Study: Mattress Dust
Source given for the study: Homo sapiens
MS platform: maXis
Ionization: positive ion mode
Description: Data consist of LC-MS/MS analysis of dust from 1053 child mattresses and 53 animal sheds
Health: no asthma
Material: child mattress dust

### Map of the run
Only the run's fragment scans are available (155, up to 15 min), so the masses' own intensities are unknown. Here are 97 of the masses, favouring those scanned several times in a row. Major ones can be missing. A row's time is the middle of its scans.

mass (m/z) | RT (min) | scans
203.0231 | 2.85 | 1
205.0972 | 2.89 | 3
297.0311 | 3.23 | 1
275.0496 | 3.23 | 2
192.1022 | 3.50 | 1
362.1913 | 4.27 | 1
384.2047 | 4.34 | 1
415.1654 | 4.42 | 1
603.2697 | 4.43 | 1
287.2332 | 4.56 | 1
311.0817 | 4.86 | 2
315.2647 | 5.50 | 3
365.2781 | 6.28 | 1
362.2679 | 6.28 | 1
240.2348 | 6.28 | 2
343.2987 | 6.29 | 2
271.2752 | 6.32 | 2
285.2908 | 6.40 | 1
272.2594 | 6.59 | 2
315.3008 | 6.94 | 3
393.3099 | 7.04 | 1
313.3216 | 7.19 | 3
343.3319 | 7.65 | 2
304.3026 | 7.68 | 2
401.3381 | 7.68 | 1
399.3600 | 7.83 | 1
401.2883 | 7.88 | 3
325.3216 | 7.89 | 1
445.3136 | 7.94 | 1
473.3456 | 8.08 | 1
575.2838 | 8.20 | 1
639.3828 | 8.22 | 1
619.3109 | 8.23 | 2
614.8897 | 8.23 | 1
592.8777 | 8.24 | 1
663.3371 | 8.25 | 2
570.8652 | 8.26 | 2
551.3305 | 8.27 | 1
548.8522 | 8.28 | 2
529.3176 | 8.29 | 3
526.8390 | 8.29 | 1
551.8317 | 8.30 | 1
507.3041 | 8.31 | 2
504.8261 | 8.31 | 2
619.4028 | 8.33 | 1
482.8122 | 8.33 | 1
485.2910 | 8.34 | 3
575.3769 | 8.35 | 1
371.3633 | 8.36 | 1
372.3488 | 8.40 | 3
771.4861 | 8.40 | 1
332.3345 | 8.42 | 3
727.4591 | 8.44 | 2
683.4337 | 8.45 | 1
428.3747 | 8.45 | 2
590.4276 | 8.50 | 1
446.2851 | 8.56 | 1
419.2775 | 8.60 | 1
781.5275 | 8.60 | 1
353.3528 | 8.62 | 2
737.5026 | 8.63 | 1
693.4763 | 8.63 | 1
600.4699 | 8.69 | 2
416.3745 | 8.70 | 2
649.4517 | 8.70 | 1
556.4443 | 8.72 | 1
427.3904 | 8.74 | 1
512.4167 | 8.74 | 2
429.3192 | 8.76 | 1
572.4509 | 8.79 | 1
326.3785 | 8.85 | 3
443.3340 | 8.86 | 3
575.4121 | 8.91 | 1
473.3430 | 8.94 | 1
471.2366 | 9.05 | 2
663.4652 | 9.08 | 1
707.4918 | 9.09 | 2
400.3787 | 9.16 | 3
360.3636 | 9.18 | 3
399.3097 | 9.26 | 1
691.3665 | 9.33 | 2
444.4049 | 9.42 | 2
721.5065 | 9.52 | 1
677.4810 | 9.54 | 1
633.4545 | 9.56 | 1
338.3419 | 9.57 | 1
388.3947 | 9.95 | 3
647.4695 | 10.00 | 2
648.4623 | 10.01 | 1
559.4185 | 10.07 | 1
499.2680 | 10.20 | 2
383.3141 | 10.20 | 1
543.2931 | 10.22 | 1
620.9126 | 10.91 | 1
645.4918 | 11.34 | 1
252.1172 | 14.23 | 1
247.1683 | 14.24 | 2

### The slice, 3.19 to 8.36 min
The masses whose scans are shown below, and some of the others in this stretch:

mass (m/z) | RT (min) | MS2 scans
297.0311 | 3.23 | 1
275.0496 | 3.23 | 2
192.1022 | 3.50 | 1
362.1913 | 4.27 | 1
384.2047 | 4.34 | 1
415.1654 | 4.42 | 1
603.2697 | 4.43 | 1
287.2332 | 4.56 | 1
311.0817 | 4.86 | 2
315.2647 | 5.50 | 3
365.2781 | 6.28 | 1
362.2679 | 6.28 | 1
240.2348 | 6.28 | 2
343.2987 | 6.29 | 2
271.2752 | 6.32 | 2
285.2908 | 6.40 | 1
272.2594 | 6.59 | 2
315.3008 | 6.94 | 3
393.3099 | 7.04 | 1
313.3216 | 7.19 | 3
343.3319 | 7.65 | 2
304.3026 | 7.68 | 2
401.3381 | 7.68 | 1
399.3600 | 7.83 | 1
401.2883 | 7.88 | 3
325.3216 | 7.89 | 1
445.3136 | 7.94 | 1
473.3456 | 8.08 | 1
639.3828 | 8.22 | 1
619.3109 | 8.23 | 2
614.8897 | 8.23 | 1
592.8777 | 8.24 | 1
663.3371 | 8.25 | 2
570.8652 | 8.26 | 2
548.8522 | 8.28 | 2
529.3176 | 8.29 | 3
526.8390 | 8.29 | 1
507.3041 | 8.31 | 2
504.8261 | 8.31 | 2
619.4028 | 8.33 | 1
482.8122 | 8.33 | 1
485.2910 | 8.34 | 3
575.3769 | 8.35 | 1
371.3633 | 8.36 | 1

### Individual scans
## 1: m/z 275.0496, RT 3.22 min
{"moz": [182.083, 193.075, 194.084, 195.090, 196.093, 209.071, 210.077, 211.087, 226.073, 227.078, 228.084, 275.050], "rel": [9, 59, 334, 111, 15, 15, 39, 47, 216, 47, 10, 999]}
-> Putatively Ensulizole (C13H10N2O3S, [M+H]+): O=S(=O)(O)c1ccc2[nH]c(-c3ccccc3)nc2c1.
Annotated peaks: m/z 275.050 precursor | m/z 211.087 C13H11N2O+ | m/z 195.090 C13H11N2+ | m/z 193.075 C13H9N2+

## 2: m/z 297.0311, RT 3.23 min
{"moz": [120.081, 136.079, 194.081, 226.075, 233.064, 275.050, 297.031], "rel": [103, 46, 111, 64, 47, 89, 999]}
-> Appears at about the same time as scan 1, and together they fit one molecule, C13H10N2O3S, as [M+H]+ there and [M+Na]+ here. That would make the ion C13H10N2NaO3S+.

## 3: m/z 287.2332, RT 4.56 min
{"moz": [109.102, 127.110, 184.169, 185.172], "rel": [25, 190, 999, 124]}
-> [M+H]+ of C15H30N2O3, probably carboxymethyl-dimethyl-[3-(octanoylamino)propyl]azanium, CCCCCCCC(=O)NCCC[N+](C)(C)CC(=O)[O-]. (p = 0.82).
Annotated peaks: m/z 184.169 C11H22NO+ | m/z 127.110 C8H15O+
Possible structures for C15H30N2O3 [M+H]+ (probability): carboxymethyl-dimethyl-[3-(octanoylamino)propyl]azanium, CCCCCCCC(=O)NCCC[N+](C)(C)CC(=O)[O-] (0.82) | something else (0.18)

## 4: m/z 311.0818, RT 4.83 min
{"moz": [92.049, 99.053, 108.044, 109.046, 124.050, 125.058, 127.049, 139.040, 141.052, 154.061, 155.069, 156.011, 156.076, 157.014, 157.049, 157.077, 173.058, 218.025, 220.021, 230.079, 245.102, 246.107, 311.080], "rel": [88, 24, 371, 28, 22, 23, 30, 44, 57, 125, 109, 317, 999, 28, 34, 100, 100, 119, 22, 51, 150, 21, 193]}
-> [M+H]+ of C12H14N4O4S, probably Sulfadimethoxine, COc1cc(NS(=O)(=O)c2ccc(N)cc2)nc(OC)n1. (p = 0.78). Likely class: Benzene and substituted derivatives.
Annotated peaks: m/z 311.080 precursor | m/z 245.102 C12H13N4O2+ | m/z 156.076 C6H10N3O2+ | m/z 156.011 C6H6NO2S+ | m/z 154.061 C6H8N3O2+ | m/z 139.040 C7H7O3+ | m/z 108.044 C6H6NO+ | m/z 92.049 C6H6N+
Possible structures for C12H14N4O4S [M+H]+ (probability): Sulfadimethoxine, COc1cc(NS(=O)(=O)c2ccc(N)cc2)nc(OC)n1 (0.78) | sulphamoprine, COc1cc(OC)nc(NS(=O)(=O)c2ccc(N)cc2)n1 (0.09) | Sulfadoxine, COc1ncnc(NS(=O)(=O)c2ccc(N)cc2)c1OC (0.05) | something else (0.08)

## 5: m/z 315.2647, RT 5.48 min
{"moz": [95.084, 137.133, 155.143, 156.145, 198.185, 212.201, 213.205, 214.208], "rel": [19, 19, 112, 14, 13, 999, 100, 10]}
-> Tentatively 2-[3-(decanoylamino)propyl-dimethylazaniumyl]acetate, CCCCCCCCCC(=O)NCCC[N+](C)(C)CC(=O)[O-] (C17H34N2O3, [M+H]+). (p = 0.54).
Annotated peaks: m/z 212.201 C13H26NO+ | m/z 155.143 C10H19O+
Possible structures for C17H34N2O3 [M+H]+ (probability): 2-[3-(decanoylamino)propyl-dimethylazaniumyl]acetate, CCCCCCCCCC(=O)NCCC[N+](C)(C)CC(=O)[O-] (0.54) | something else (0.46)

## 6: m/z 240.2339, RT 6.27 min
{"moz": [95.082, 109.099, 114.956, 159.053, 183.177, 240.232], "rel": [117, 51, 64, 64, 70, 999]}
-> Best ion formula, uncertain: C15H30NO+. A better scan would help confirm this.

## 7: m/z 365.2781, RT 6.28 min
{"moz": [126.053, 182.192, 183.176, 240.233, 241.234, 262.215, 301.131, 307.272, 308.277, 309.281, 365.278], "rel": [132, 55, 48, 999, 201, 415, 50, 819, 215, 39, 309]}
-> [M+Na]+ of C19H38N2O3: Lauramidopropyl betaine, CCCCCCCCCCCC(=O)NCCC[N+](C)(C)CC(=O)[O-], or an isomer much like it. (p = 0.97). Likely class: Carboxylic acids and derivatives.
Annotated peaks: m/z 365.278 precursor | m/z 240.233 C15H30NO+ | m/z 183.176 C12H23O+ | m/z 182.192 C12H24N+

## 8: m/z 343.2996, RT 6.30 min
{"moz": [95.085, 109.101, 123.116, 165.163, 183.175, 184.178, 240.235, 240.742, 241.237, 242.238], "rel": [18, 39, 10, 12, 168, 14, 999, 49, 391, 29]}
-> Elutes with scan 7, and the two masses fit one molecule, C19H38N2O3, as [M+Na]+ there and [M+H]+ here. The ion is then C19H39N2O3+.

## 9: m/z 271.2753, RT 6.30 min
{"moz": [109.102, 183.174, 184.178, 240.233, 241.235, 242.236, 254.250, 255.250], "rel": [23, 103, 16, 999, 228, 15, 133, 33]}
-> [M+H]+ of C16H34N2O; a weak lead is N-[3-(methylamino)propyl]dodecanamide, CCCCCCCCCCCC(=O)NCCCNC or something close to it. (p = 0.65).
Annotated peaks: m/z 254.250 C16H32NO+ | m/z 240.233 C15H30NO+ | m/z 183.174 C12H23O+

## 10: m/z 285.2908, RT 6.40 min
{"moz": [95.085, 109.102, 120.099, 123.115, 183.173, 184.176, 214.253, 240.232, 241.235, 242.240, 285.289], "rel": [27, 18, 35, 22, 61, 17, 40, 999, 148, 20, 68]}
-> [M+H]+ of C17H36N2O; probably N-[3-(Dimethylamino)propyl]dodecanamide, CCCCCCCCCCCC(=O)NCCCN(C)C or a near isomer. (p = 0.90). Likely class: Fatty Acyls.
Annotated peaks: m/z 285.289 precursor | m/z 240.232 C15H30NO+ | m/z 183.173 C12H23O+

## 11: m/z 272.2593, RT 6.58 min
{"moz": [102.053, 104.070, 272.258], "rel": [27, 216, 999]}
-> Ion formula C16H34NO2+; adduct and structure open. (p = 1.00).
Annotated peaks: m/z 272.258 precursor | m/z 104.070 C4H10NO2+ | m/z 102.053 C4H8NO2+

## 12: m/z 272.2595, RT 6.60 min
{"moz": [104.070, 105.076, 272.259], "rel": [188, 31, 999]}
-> Ion formula C16H34NO2+; adduct and structure open. (p = 1.00).
Annotated peaks: m/z 272.259 precursor | m/z 104.070 C4H10NO2+

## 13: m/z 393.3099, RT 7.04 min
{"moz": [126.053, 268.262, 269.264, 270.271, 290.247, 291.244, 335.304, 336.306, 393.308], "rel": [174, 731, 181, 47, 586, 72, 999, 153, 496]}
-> [M+Na]+ of C21H42N2O3; a weak lead is Myristamidopropyl betaine, CCCCCCCCCCCCCC(=O)NCCC[N+](C)(C)CC(=O)[O-] or something close to it. (p = 0.51).
Annotated peaks: m/z 393.308 precursor | m/z 268.262 C17H34NO+ | m/z 126.053 C4H9NNaO2+

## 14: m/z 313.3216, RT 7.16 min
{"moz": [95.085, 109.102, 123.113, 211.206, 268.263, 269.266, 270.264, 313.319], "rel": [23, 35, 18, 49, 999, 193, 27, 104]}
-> [M+H]+ of C19H40N2O; probably N-[3-(dimethylamino)propyl]tetradecanamide, CCCCCCCCCCCCCC(=O)NCCCN(C)C or a near isomer. (p = 0.81).
Annotated peaks: m/z 313.319 precursor | m/z 268.263 C17H34NO+ | m/z 211.206 C14H27O+

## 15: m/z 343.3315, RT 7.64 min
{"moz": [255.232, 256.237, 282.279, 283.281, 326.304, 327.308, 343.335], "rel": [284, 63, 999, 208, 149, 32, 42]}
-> Likely formula C20H42N2O2 ([M+H]+, ion C20H43N2O2+). (p = 0.99).
Annotated peaks: m/z 343.335 precursor | m/z 326.304 C20H40NO2+ | m/z 282.279 C18H36NO+ | m/z 255.232 C16H31O2+

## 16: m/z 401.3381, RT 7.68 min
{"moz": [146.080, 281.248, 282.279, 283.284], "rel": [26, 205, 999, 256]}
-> [M+H]+ of C22H44N2O4; a weak lead is CCCCCCCCCCCCCCCC(=O)NCCN(CCO)CC(=O)O or something close to it. (p = 0.62).
Annotated peaks: m/z 282.279 C18H36NO+ | m/z 281.248 C18H33O2+

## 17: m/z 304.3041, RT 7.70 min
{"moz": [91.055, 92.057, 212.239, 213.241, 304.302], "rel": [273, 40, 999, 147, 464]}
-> Best ion formula, uncertain: C21H38N+. (p = 0.79).
Annotated peaks: m/z 304.302 precursor | m/z 212.239 C14H30N+ | m/z 91.055 C7H7+

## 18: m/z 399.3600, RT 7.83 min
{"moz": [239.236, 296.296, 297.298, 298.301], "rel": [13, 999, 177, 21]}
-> [M+H]+ of C23H46N2O3; probably pendecamaine, CCCCCCCCCCCCCCCC(=O)NCCC[N+](C)(C)CC(=O)[O-] or a near isomer. (p = 0.80). Likely class: Carboxylic acids and derivatives.
Annotated peaks: m/z 296.296 C19H38NO+

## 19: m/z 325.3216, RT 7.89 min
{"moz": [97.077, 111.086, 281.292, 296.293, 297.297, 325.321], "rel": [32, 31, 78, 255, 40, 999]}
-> Likely formula C20H40N2O ([M+H]+, ion C20H41N2O+). (p = 0.80).
Annotated peaks: m/z 325.321 precursor | m/z 296.293 C19H38NO+ | m/z 281.292 C18H37N2+ | m/z 97.077 C5H9N2+
Possible structures for C20H40N2O [M+H]+ (probability): 2-(2-pentadecyl-4,5-dihydroimidazol-1-yl)ethanol, CCCCCCCCCCCCCCCC1=NCCN1CCO (0.44) | something else (0.56)

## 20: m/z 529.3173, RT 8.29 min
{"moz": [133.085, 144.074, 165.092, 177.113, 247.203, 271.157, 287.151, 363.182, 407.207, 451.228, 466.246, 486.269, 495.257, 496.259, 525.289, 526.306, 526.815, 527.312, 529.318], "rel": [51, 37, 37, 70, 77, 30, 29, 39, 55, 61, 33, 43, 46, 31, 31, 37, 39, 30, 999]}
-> Best ion formula, uncertain: C29H46NaO7+. This ion alone may not settle the call.

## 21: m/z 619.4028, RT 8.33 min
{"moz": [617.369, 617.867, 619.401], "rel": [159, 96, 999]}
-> Ion formula C30H60NaO11+; adduct and structure open. This ion alone may not settle the call.

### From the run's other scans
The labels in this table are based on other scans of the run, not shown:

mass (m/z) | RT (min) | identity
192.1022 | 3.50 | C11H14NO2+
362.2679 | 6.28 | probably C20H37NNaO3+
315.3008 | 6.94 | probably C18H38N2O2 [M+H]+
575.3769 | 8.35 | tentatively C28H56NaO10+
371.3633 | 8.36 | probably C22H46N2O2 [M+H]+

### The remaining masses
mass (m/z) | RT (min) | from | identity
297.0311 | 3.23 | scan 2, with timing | probably [M+Na]+ of the molecule that gives 275.0496 (putatively Ensulizole), usually a lab contaminant
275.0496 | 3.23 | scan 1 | putatively Ensulizole, C13H10N2O3S [M+H]+, usually a lab contaminant
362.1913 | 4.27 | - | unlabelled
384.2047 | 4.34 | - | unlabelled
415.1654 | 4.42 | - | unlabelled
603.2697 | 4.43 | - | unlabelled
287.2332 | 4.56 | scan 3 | likely carboxymethyl-dimethyl-[3-(octanoylamino)propyl]azanium, C15H30N2O3 [M+H]+, usually a lab contaminant
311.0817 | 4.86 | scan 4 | likely Sulfadimethoxine, C12H14N4O4S [M+H]+, often an added standard
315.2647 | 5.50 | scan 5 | tentatively 2-[3-(decanoylamino)propyl-dimethylazaniumyl]acetate, C17H34N2O3 [M+H]+, usually a lab contaminant
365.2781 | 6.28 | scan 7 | Lauramidopropyl betaine or an isomer, C19H38N2O3 [M+Na]+, usually a lab contaminant
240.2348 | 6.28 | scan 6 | tentatively C15H30NO+
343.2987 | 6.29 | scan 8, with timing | probably [M+H]+ of the molecule that gives 365.2781 (Lauramidopropyl betaine or an isomer), usually a lab contaminant
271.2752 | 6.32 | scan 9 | tentatively N-[3-(methylamino)propyl]dodecanamide or an isomer, C16H34N2O [M+H]+, usually a lab contaminant
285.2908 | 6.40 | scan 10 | likely N-[3-(Dimethylamino)propyl]dodecanamide or an isomer, C17H36N2O [M+H]+, usually a lab contaminant
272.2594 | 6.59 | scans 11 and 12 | C16H34NO2+
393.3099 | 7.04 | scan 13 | tentatively Myristamidopropyl betaine or an isomer, C21H42N2O3 [M+Na]+, usually a lab contaminant
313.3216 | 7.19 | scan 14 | likely N-[3-(dimethylamino)propyl]tetradecanamide or an isomer, C19H40N2O [M+H]+, usually a lab contaminant
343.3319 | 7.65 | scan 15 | probably C20H42N2O2 [M+H]+
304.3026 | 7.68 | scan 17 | tentatively C21H38N+
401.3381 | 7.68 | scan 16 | tentatively CCCCCCCCCCCCCCCC(=O)NCCN(CCO)CC(=O)O or an isomer, C22H44N2O4 [M+H]+, usually a lab contaminant
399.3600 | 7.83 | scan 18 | likely pendecamaine or an isomer, C23H46N2O3 [M+H]+, usually a lab contaminant
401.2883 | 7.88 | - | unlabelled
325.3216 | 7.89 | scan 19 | probably C20H40N2O [M+H]+
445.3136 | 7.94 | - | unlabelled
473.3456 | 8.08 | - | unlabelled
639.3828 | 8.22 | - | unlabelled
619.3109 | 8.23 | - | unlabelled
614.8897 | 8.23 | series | likely a PEG-type polymer or detergent, one of a series 44.026 Da apart in neutral mass
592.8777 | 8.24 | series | likely a PEG-type polymer or detergent, one of a series 44.026 Da apart in neutral mass
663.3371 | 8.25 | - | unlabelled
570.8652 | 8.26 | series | likely a PEG-type polymer or detergent, one of a series 44.026 Da apart in neutral mass
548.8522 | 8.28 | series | likely a PEG-type polymer or detergent, one of a series 44.026 Da apart in neutral mass
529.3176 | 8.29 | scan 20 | tentatively C29H46NaO7+
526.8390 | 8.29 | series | likely a PEG-type polymer or detergent, one of a series 44.026 Da apart in neutral mass
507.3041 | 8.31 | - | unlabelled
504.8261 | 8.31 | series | likely a PEG-type polymer or detergent, one of a series 44.026 Da apart in neutral mass
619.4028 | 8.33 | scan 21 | probably C30H60NaO11+
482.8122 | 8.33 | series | likely a PEG-type polymer or detergent, one of a series 44.026 Da apart in neutral mass
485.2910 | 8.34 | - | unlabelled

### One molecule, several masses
- At 3.23 min, 2 masses probably come from one molecule, putatively Ensulizole (C13H10N2O3S), usually a lab contaminant: 275.0496 [M+H]+ and 297.0311 [M+Na]+.
- At 6.28 min, 2 masses probably come from one molecule, Lauramidopropyl betaine or an isomer (C19H38N2O3), usually a lab contaminant: 365.2781 [M+Na]+ and 343.2987 [M+H]+.